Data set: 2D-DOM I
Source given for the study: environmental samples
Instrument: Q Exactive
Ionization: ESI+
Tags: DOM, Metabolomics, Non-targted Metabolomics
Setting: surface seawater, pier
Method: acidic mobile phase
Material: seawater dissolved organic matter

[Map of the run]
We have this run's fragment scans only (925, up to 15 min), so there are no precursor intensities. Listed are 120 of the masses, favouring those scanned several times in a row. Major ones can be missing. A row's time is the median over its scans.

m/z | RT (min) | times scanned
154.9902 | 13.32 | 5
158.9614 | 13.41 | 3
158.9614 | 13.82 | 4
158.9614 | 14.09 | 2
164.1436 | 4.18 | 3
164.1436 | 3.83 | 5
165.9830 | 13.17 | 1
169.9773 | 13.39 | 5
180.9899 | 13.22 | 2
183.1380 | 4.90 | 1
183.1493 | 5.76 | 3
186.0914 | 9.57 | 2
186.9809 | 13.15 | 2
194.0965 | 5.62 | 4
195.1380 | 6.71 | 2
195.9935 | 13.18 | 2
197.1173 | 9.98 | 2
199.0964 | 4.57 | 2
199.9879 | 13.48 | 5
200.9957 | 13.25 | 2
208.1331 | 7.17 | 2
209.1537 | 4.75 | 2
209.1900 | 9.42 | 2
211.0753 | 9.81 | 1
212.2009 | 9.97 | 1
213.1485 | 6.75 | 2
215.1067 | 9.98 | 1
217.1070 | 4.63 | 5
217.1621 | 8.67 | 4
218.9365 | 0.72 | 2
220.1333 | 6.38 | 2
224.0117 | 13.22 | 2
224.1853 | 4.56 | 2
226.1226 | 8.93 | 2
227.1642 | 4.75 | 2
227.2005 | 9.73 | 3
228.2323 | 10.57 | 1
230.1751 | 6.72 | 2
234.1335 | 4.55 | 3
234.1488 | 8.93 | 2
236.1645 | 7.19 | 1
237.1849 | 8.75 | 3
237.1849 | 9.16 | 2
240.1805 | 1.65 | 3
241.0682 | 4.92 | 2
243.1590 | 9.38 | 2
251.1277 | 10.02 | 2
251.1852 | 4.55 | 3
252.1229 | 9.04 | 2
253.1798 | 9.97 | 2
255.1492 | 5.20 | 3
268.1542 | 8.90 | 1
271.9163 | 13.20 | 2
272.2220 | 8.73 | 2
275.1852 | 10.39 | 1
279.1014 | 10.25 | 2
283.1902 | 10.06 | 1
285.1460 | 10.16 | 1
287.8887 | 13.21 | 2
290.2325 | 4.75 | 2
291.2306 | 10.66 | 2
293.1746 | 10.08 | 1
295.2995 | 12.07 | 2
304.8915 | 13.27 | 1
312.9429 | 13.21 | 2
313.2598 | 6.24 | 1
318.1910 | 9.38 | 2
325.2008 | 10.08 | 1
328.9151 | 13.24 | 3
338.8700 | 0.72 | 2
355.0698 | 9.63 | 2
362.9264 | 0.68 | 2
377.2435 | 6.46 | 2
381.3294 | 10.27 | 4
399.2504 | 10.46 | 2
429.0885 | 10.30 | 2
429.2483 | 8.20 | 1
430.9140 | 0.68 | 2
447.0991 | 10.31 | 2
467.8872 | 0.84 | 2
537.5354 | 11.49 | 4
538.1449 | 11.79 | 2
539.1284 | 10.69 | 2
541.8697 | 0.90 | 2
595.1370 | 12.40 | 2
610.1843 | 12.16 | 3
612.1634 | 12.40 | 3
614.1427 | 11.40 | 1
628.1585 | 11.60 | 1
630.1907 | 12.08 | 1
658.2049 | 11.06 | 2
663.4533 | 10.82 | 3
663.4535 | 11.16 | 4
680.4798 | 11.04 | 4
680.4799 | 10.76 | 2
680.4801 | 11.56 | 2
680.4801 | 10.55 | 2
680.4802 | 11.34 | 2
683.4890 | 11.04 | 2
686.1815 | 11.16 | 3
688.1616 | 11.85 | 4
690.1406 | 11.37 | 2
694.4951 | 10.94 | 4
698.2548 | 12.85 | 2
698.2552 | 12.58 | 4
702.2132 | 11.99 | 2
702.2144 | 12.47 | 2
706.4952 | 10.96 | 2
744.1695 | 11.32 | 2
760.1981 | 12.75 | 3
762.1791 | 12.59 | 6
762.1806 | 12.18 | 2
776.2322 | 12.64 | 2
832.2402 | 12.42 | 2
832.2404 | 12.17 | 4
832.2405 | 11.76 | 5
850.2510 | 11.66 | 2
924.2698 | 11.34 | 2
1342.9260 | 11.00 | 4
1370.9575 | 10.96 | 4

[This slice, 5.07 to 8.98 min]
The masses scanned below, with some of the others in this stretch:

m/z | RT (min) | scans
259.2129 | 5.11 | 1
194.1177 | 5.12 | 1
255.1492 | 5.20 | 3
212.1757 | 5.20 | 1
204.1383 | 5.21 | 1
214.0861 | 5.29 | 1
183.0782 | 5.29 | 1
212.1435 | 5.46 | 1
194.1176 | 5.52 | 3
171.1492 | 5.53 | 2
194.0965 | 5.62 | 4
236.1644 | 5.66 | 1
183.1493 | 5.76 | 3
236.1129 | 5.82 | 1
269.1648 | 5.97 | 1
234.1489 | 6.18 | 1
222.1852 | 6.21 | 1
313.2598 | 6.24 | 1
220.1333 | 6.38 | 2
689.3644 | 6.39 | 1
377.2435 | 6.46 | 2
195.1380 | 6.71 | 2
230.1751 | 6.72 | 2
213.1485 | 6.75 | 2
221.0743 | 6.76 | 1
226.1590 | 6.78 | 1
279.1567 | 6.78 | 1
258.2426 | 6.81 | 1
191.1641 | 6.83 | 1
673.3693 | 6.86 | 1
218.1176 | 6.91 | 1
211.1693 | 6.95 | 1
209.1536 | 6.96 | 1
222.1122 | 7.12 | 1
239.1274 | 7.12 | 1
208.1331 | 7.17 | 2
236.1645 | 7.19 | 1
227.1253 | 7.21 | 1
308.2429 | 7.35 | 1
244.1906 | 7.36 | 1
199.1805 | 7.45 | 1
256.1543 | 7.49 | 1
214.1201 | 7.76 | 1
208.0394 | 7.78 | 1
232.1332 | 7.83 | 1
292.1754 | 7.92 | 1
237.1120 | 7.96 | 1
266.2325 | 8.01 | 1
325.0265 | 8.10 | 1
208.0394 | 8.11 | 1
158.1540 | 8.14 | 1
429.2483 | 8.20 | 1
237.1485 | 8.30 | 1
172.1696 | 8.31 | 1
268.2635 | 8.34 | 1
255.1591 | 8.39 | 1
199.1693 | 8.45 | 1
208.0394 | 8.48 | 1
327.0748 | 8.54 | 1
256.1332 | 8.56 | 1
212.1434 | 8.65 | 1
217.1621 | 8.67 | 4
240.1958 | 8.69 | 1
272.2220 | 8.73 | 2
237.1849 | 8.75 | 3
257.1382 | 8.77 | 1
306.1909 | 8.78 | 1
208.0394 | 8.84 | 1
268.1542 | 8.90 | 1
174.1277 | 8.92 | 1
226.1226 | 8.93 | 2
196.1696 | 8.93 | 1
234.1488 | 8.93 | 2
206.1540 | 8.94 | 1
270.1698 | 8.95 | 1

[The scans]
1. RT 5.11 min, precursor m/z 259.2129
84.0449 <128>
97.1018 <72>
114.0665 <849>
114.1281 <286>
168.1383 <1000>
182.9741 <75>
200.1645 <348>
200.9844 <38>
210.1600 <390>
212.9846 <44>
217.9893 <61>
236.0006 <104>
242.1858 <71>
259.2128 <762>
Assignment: Ion C12H27N4O2+, likely [M+H]+ of C12H26N4O2; structure open.
Fragment ions: 84.0449 C4H6NO+ | 97.1018 C7H13+ | 114.0665 C4H8N3O+ | 114.1281 C7H16N+ | 168.1383 C10H18NO+ (loss of C2H9N3O) | 200.1645 C11H22NO2+ (loss of CH5N3) | 210.1600 C11H20N3O+ | 242.1858 C12H24N3O2+ (loss of NH3) | 259.2128 C12H27N4O2+ precursor

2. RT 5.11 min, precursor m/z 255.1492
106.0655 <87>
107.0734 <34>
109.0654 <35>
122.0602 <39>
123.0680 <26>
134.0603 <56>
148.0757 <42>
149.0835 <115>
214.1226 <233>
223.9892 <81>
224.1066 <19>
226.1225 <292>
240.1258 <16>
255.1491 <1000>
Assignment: The ion is C16H19N2O+.
Fragment ions: 106.0655 C7H8N+ | 107.0734 C7H9N+• | 109.0654 C7H9O+ | 122.0602 C7H8NO+ | 134.0603 C8H8NO+ | 148.0757 C9H10NO+ | 149.0835 C9H11NO+• | 214.1226 C14H16NO+ (loss of C2H3N) | 224.1066 C15H14NO+ (loss of CH5N) | 226.1225 C15H16NO+ (loss of CH3N) | 255.1491 C16H19N2O+ precursor

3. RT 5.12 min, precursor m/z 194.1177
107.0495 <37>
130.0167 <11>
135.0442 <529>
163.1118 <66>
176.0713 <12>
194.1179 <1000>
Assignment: The ion is C11H16NO2+.
Fragment ions: 107.0495 C7H7O+ (loss of C4H9NO) | 135.0442 C8H7O2+ (loss of C3H9N) | 194.1179 C11H16NO2+ precursor

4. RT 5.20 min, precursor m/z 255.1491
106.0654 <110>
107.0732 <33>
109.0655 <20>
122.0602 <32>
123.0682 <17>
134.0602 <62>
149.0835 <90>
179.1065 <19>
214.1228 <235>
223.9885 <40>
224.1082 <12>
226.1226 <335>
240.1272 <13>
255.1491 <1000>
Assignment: The ion is C16H19N2O+.
Fragment ions: 106.0654 C7H8N+ | 109.0655 C7H9O+ | 122.0602 C7H8NO+ | 134.0602 C8H8NO+ | 149.0835 C9H11NO+• | 214.1228 C14H16NO+ (loss of C2H3N) | 226.1226 C15H16NO+ (loss of CH3N) | 255.1491 C16H19N2O+ precursor

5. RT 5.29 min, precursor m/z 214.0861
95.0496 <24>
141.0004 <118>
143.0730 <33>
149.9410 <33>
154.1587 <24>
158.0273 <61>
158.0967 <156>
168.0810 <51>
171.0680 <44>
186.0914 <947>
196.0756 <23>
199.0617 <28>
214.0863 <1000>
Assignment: The ion is C13H12NO2+.
Fragment ions: 158.0967 C11H12N+ (loss of C2O2) | 168.0810 C12H10N+ (loss of CH2O2) | 186.0914 C12H12NO+ (loss of CO) | 214.0863 C13H12NO2+ precursor

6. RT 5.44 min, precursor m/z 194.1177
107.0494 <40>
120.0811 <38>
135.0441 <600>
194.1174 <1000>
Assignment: The ion is C11H16NO2+.
Fragment ions: 107.0494 C7H7O+ (loss of C4H9NO) | 120.0811 C8H10N+ (loss of C3H6O2) | 135.0441 C8H7O2+ (loss of C3H9N) | 194.1174 C11H16NO2+ precursor

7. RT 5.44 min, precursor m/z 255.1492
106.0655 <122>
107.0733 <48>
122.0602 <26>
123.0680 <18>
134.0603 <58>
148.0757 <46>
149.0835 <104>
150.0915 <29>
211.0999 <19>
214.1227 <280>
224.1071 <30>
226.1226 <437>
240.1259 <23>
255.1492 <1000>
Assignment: The ion is C16H19N2O+.
Fragment ions: 106.0655 C7H8N+ | 107.0733 C7H9N+• | 122.0602 C7H8NO+ | 134.0603 C8H8NO+ | 148.0757 C9H10NO+ | 149.0835 C9H11NO+• | 150.0915 C9H12NO+ | 214.1227 C14H16NO+ (loss of C2H3N) | 224.1071 C15H14NO+ (loss of CH5N) | 226.1226 C15H16NO+ (loss of CH3N) | 255.1492 C16H19N2O+ precursor

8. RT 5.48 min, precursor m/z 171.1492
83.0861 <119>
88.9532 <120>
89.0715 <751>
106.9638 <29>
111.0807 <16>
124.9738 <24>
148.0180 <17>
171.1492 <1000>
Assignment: Ion C9H19N2O+, likely [M+H]+ of C9H18N2O; structure open.
Fragment ions: 83.0861 C6H11+ (loss of C3H8N2O) | 89.0715 C3H9N2O+ (loss of C6H10) | 171.1492 C9H19N2O+ precursor
Possible structures for C9H18N2O [M+H]+ (probability): 2-amino-N-cyclohexylpropanamide, CC(N)C(=O)NC1CCCCC1: 4% | 2-(methylamino)-N-(1-methylcyclopentyl)acetamide, CNCC(=O)NC1(C)CCCC1: 4% | 1-Cyclohexyl-3-ethylurea, CCNC(=O)NC1CCCCC1: 4% | not listed: 88%

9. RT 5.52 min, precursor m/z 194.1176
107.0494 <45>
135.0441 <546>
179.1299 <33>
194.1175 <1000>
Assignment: The ion is C11H16NO2+.
Fragment ions: 107.0494 C7H7O+ (loss of C4H9NO) | 135.0441 C8H7O2+ (loss of C3H9N) | 194.1175 C11H16NO2+ precursor

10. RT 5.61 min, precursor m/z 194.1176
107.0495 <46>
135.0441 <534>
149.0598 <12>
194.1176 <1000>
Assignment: The ion is C11H16NO2+.
Fragment ions: 107.0495 C7H7O+ (loss of C4H9NO) | 135.0441 C8H7O2+ (loss of C3H9N) | 194.1176 C11H16NO2+ precursor

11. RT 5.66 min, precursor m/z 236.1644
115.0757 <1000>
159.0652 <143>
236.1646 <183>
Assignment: The ion is C14H22NO2+.
Fragment ions: 115.0757 C6H11O2+ | 236.1646 C14H22NO2+ precursor

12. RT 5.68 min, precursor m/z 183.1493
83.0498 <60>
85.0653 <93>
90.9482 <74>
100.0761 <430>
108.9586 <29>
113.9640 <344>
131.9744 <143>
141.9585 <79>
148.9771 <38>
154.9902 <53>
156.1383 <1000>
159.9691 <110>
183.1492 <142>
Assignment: Ion C10H19N2O+, likely [M+H]+ of C10H18N2O; structure open.
Fragment ions: 83.0498 C5H7O+ | 85.0653 C5H9O+ (loss of C5H10N2) | 100.0761 C5H10NO+ (loss of C5H9N) | 156.1383 C9H18NO+ (loss of HCN) | 183.1492 C10H19N2O+ precursor

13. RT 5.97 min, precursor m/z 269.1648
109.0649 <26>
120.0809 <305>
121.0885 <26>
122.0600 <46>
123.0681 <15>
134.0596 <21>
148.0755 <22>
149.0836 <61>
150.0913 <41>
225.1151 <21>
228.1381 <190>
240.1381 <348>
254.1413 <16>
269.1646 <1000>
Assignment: The ion is C17H21N2O+.
Fragment ions: 109.0649 C7H9O+ | 120.0809 C8H10N+ | 122.0600 C7H8NO+ | 134.0596 C8H8NO+ | 148.0755 C9H10NO+ | 149.0836 C9H11NO+• | 150.0913 C9H12NO+ | 228.1381 C15H18NO+ (loss of C2H3N) | 240.1381 C16H18NO+ (loss of CH3N) | 269.1646 C17H21N2O+ precursor

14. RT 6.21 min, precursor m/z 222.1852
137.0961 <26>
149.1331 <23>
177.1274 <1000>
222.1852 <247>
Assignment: The ion is C14H24NO+.
Fragment ions: 177.1274 C12H17O+ (loss of C2H7N) | 222.1852 C14H24NO+ precursor

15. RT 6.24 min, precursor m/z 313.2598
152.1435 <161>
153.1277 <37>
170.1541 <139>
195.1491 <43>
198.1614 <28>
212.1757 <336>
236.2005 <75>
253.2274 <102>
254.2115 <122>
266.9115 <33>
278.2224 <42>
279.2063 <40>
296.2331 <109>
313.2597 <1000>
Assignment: Ion C16H33N4O2+, likely [M+H]+ of C16H32N4O2; structure open.
Fragment ions: 152.1435 C10H18N+ | 153.1277 C10H17O+ | 170.1541 C10H20NO+ | 195.1491 C11H19N2O+ | 212.1757 C11H22N3O+ | 236.2005 C15H26NO+ (loss of CH7N3O) | 253.2274 C15H29N2O+ (loss of CH4N2O) | 254.2115 C15H28NO2+ (loss of CH5N3) | 278.2224 C16H28N3O+ (loss of H2O + NH3) | 296.2331 C16H30N3O2+ (loss of NH3) | 313.2597 C16H33N4O2+ precursor

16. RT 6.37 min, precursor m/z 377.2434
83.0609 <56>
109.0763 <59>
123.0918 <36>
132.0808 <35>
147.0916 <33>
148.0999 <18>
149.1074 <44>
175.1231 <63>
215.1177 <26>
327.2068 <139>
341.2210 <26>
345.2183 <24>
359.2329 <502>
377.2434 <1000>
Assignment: Ion C21H33N2O4+, likely [M+H]+ of C21H32N2O4; structure open.
Fragment ions: 83.0609 C4H7N2+ | 109.0763 C6H9N2+ | 123.0918 C7H11N2+ | 132.0808 C9H10N+ | 147.0916 C9H11N2+ | 149.1074 C9H13N2+ | 175.1231 C11H15N2+ | 215.1177 C13H15N2O+ | 327.2068 C20H27N2O2+ | 345.2183 C20H29N2O3+ (loss of CH4O) | 359.2329 C21H31N2O3+ (loss of H2O) | 377.2434 C21H33N2O4+ precursor

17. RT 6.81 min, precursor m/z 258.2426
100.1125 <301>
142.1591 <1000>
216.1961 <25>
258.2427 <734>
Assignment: Ion C15H32NO2+, likely [M+H]+ of C15H31NO2; structure open.
Fragment ions: 100.1125 C6H14N+ | 142.1591 C9H20N+ | 258.2427 C15H32NO2+ precursor

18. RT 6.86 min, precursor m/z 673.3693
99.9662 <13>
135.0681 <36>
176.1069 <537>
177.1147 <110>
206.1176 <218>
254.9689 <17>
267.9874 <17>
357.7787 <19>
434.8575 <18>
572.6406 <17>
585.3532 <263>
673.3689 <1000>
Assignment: Formula candidates: C36H53N2O10+ 0.28.

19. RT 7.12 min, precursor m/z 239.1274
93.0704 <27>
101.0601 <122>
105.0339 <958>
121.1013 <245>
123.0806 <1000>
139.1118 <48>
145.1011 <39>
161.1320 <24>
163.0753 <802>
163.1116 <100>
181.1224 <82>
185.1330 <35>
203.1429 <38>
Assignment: Ion C13H19O4+, likely [M+H]+ of C13H18O4; structure open. This scan alone may not settle the call.
Fragment ions: 101.0601 C5H9O2+ | 105.0339 C7H5O+ | 121.1013 C9H13+ | 123.0806 C8H11O+ | 139.1118 C9H15O+ | 163.0753 C10H11O2+ (loss of C3H8O2) | 163.1116 C11H15O+ (loss of C2H4O3) | 181.1224 C11H17O2+ (loss of C2H2O2)

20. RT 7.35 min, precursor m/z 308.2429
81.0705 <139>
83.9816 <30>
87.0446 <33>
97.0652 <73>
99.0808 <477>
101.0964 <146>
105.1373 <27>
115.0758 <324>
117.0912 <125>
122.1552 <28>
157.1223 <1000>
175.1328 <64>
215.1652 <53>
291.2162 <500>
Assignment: Ion C15H34NO5+, likely [M+NH4]+ of C15H30O5; structure open.
Fragment ions: 81.0705 C6H9+ | 97.0652 C6H9O+ | 99.0808 C6H11O+ | 101.0964 C6H13O+ | 115.0758 C6H11O2+ | 117.0912 C6H13O2+ | 157.1223 C9H17O2+ | 175.1328 C9H19O3+ | 215.1652 C12H23O3+ | 291.2162 C15H31O5+ (loss of NH3)

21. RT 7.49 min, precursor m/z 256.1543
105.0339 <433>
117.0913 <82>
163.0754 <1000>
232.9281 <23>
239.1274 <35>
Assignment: The ion is C13H22NO4+. Class: Benzene and substituted derivatives.
Fragment ions: 105.0339 C7H5O+ | 117.0913 C6H13O2+ | 163.0754 C10H11O2+

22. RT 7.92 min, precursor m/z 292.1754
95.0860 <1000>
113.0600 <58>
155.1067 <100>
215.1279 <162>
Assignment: The ion is C13H26NO6+. Class: Carboxylic acids and derivatives.
Fragment ions: 95.0860 C7H11+ | 113.0600 C6H9O2+ | 155.1067 C9H15O2+ | 215.1279 C11H19O4+ (loss of C2H7NO2)

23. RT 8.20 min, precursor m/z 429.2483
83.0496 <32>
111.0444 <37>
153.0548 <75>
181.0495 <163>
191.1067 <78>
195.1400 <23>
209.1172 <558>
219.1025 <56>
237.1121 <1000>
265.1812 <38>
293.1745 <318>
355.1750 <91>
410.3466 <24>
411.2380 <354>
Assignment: The ion is C22H37O8+.
Fragment ions: 153.0548 C8H9O3+ | 181.0495 C9H9O4+ | 191.1067 C12H15O2+ | 209.1172 C12H17O3+ | 219.1025 C13H15O3+ | 237.1121 C13H17O4+ | 293.1745 C17H25O4+ | 355.1750 C18H27O7+ (loss of C4H10O) | 411.2380 C22H35O7+ (loss of H2O)

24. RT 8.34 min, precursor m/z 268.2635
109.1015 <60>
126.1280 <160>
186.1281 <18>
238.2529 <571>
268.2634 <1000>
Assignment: The ion is C17H34NO+.
Fragment ions: 109.1015 C8H13+ | 126.1280 C8H16N+ | 238.2529 C16H32N+ (loss of CH2O) | 268.2634 C17H34NO+ precursor

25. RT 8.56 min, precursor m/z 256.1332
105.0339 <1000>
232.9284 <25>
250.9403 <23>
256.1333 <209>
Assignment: The ion is C16H18NO2+.
Fragment ions: 105.0339 C7H5O+ | 256.1333 C16H18NO2+ precursor

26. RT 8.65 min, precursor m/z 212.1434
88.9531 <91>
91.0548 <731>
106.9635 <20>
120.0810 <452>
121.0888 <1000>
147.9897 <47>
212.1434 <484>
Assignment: Ion C15H18N+, likely [M+H]+ of C15H17N; structure open. Class: Benzene and substituted derivatives.
Fragment ions: 91.0548 C7H7+ | 120.0810 C8H10N+ (loss of C7H8) | 121.0888 C8H11N+• | 212.1434 C15H18N+ precursor
Possible structures (probability): N-benzyl-N-ethylaniline, CCN(Cc1ccccc1)c1ccccc1 as [M+H]+: 8% | benzyl-dimethyl-phenylazanium, C[N+](C)(Cc1ccccc1)c1ccccc1 as [M]+: 4% | not listed: 88%

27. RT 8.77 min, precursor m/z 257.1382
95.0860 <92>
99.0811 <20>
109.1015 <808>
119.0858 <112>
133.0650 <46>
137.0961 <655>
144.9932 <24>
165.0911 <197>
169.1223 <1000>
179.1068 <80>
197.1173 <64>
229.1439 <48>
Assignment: The ion is C13H21O5+.
Fragment ions: 95.0860 C7H11+ | 109.1015 C8H13+ | 119.0858 C9H11+ | 133.0650 C9H9O+ | 137.0961 C9H13O+ | 165.0911 C10H13O2+ (loss of C3H8O3) | 169.1223 C10H17O2+ (loss of C3H4O3) | 179.1068 C11H15O2+ (loss of C2H6O3) | 197.1173 C11H17O3+ (loss of C2H4O2) | 229.1439 C12H21O4+ (loss of CO)

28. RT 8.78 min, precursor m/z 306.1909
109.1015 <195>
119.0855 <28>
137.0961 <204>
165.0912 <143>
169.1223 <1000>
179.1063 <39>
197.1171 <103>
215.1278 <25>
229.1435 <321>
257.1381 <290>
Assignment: The ion is C14H28NO6+. Class: Fatty Acyls.
Fragment ions: 109.1015 C8H13+ | 137.0961 C9H13O+ | 165.0912 C10H13O2+ | 169.1223 C10H17O2+ | 197.1171 C11H17O3+ | 229.1435 C12H21O4+ (loss of C2H7NO2) | 257.1381 C13H21O5+

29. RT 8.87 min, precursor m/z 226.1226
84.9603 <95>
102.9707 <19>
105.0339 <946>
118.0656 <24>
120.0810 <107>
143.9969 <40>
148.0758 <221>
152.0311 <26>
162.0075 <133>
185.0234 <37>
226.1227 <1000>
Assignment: Ion C15H16NO+, likely [M+H]+ of C15H15NO; structure open. Class: Benzene and substituted derivatives.
Fragment ions: 105.0339 C7H5O+ | 120.0810 C8H10N+ | 148.0758 C9H10NO+ (loss of C6H6) | 226.1227 C15H16NO+ precursor

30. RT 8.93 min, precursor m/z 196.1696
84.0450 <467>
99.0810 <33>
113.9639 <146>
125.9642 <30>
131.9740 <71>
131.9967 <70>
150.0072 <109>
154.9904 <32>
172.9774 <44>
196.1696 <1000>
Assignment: Ion C12H22NO+, likely [M+H]+ of C12H21NO; structure open.
Fragment ions: 84.0450 C4H6NO+ | 99.0810 C6H11O+ (loss of C6H11N) | 196.1696 C12H22NO+ precursor

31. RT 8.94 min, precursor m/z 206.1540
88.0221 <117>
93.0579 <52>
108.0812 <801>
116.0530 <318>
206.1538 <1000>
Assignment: Ion C13H20NO+, likely [M+H]+ of C13H19NO; structure open.
Fragment ions: 108.0812 C7H10N+ (loss of C6H10O) | 206.1538 C13H20NO+ precursor
Possible structures for C13H19NO [M+H]+ (probability): 3-methyl-N-(4-methylphenyl)pentanamide, CCC(C)CC(=O)Nc1ccc(C)cc1: 35% | 2,3-dimethyl-N-(4-methylphenyl)butanamide, Cc1ccc(NC(=O)C(C)C(C)C)cc1: 11% | N-(4-methylphenyl)hexanamide, CCCCCC(=O)Nc1ccc(C)cc1: 8% | CCCCc1ccc(NC(C)=O)c(C)c1: 4% | 4-methyl-N-(4-methylphenyl)pentanamide, Cc1ccc(NC(=O)CCC(C)C)cc1: 3% | not listed: 39%

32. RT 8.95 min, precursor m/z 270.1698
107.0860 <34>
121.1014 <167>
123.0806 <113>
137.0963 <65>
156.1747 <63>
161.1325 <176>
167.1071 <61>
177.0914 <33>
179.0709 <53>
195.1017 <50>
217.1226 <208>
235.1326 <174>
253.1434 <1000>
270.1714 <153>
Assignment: The ion is C14H24NO4+.
Fragment ions: 121.1014 C9H13+ | 123.0806 C8H11O+ | 137.0963 C9H13O+ | 156.1747 C10H22N+ | 161.1325 C12H17+ | 167.1071 C10H15O2+ | 195.1017 C11H15O3+ (loss of C3H9NO) | 217.1226 C14H17O2+ (loss of 2 H2O + NH3) | 235.1326 C14H19O3+ (loss of H2O + NH3) | 253.1434 C14H21O4+ (loss of NH3) | 270.1714 C14H24NO4+ precursor

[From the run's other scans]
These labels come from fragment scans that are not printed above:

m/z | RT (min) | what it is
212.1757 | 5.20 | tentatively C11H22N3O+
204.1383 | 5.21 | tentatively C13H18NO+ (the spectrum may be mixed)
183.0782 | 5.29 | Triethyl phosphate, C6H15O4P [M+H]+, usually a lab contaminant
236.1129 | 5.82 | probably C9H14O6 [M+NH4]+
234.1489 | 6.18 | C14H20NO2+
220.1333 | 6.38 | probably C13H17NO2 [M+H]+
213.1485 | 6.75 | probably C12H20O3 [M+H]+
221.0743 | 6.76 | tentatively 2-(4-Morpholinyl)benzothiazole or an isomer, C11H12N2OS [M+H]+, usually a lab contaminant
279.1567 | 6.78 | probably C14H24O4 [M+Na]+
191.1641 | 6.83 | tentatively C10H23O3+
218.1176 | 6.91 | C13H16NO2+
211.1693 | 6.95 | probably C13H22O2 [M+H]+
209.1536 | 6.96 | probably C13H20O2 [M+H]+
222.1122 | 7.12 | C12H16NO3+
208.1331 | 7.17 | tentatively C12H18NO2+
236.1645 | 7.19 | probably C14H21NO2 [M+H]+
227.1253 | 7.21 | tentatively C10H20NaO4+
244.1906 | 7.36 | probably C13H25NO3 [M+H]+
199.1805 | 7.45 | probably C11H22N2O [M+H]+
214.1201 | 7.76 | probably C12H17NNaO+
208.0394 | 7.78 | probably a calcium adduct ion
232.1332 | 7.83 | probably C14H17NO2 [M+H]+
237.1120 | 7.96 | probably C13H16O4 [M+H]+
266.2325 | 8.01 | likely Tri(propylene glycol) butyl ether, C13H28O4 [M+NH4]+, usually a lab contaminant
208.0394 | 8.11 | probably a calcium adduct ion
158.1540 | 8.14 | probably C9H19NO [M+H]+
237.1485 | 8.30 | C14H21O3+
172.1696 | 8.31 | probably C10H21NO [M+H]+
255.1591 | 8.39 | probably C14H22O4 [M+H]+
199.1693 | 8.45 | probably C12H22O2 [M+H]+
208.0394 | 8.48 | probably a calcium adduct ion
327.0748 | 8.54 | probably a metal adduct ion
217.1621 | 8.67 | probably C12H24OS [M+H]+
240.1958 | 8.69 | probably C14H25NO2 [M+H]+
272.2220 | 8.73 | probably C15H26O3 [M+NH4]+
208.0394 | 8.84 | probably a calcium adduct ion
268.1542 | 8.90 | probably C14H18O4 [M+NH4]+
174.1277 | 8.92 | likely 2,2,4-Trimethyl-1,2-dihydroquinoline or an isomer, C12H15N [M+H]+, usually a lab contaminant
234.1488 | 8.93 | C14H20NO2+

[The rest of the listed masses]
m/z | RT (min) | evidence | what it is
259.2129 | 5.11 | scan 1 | probably C12H26N4O2 [M+H]+
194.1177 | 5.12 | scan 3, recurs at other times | C11H16NO2+ (perhaps background, or a peak's tail)
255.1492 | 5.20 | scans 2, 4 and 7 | C16H19N2O+
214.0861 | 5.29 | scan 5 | C13H12NO2+
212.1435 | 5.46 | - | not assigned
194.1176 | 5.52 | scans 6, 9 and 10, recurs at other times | C11H16NO2+ (perhaps background, or a peak's tail)
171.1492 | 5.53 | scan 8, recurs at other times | probably C9H18N2O [M+H]+ (perhaps background, or a peak's tail)
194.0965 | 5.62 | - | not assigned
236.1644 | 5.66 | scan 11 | C14H22NO2+
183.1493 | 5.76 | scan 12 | probably C10H18N2O [M+H]+
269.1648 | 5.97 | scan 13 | C17H21N2O+
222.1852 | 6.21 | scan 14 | C14H24NO+
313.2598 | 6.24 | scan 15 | probably C16H32N4O2 [M+H]+
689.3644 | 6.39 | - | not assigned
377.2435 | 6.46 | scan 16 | probably C21H32N2O4 [M+H]+
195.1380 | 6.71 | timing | probably [M+H-H2O]+ of the molecule that gives 213.1485 (C12H20O3)
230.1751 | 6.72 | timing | probably [M+NH4]+ of the molecule that gives 213.1485 (C12H20O3)
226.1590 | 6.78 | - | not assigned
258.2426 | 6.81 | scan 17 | probably C15H31NO2 [M+H]+
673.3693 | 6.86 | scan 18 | not assigned
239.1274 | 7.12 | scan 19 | probably C13H18O4 [M+H]+
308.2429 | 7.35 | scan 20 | probably C15H30O5 [M+NH4]+
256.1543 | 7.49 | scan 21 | C13H22NO4+
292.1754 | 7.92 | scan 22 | C13H26NO6+
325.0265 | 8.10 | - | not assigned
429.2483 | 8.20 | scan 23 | C22H37O8+
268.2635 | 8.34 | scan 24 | C17H34NO+
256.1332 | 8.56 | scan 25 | C16H18NO2+
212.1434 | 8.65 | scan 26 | probably C15H17N [M+H]+
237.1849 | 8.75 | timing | probably [M+H-H2O]+ of the molecule that gives 272.2220 (C15H26O3)
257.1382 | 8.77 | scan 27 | C13H21O5+
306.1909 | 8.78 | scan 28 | C14H28NO6+
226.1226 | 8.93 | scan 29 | probably C15H15NO [M+H]+
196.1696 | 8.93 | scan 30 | probably C12H21NO [M+H]+
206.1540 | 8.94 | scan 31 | probably C13H19NO [M+H]+
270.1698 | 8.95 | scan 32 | C14H24NO4+

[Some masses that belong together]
- At 6.75 min, 3 masses probably come from one molecule, C12H20O3: 213.1485 [M+H]+, 230.1751 [M+NH4]+ and 195.1380 [M+H-H2O]+.
- At 8.73 min, 2 masses probably come from one molecule, C15H26O3: 272.2220 [M+NH4]+ and 237.1849 [M+H-H2O]+.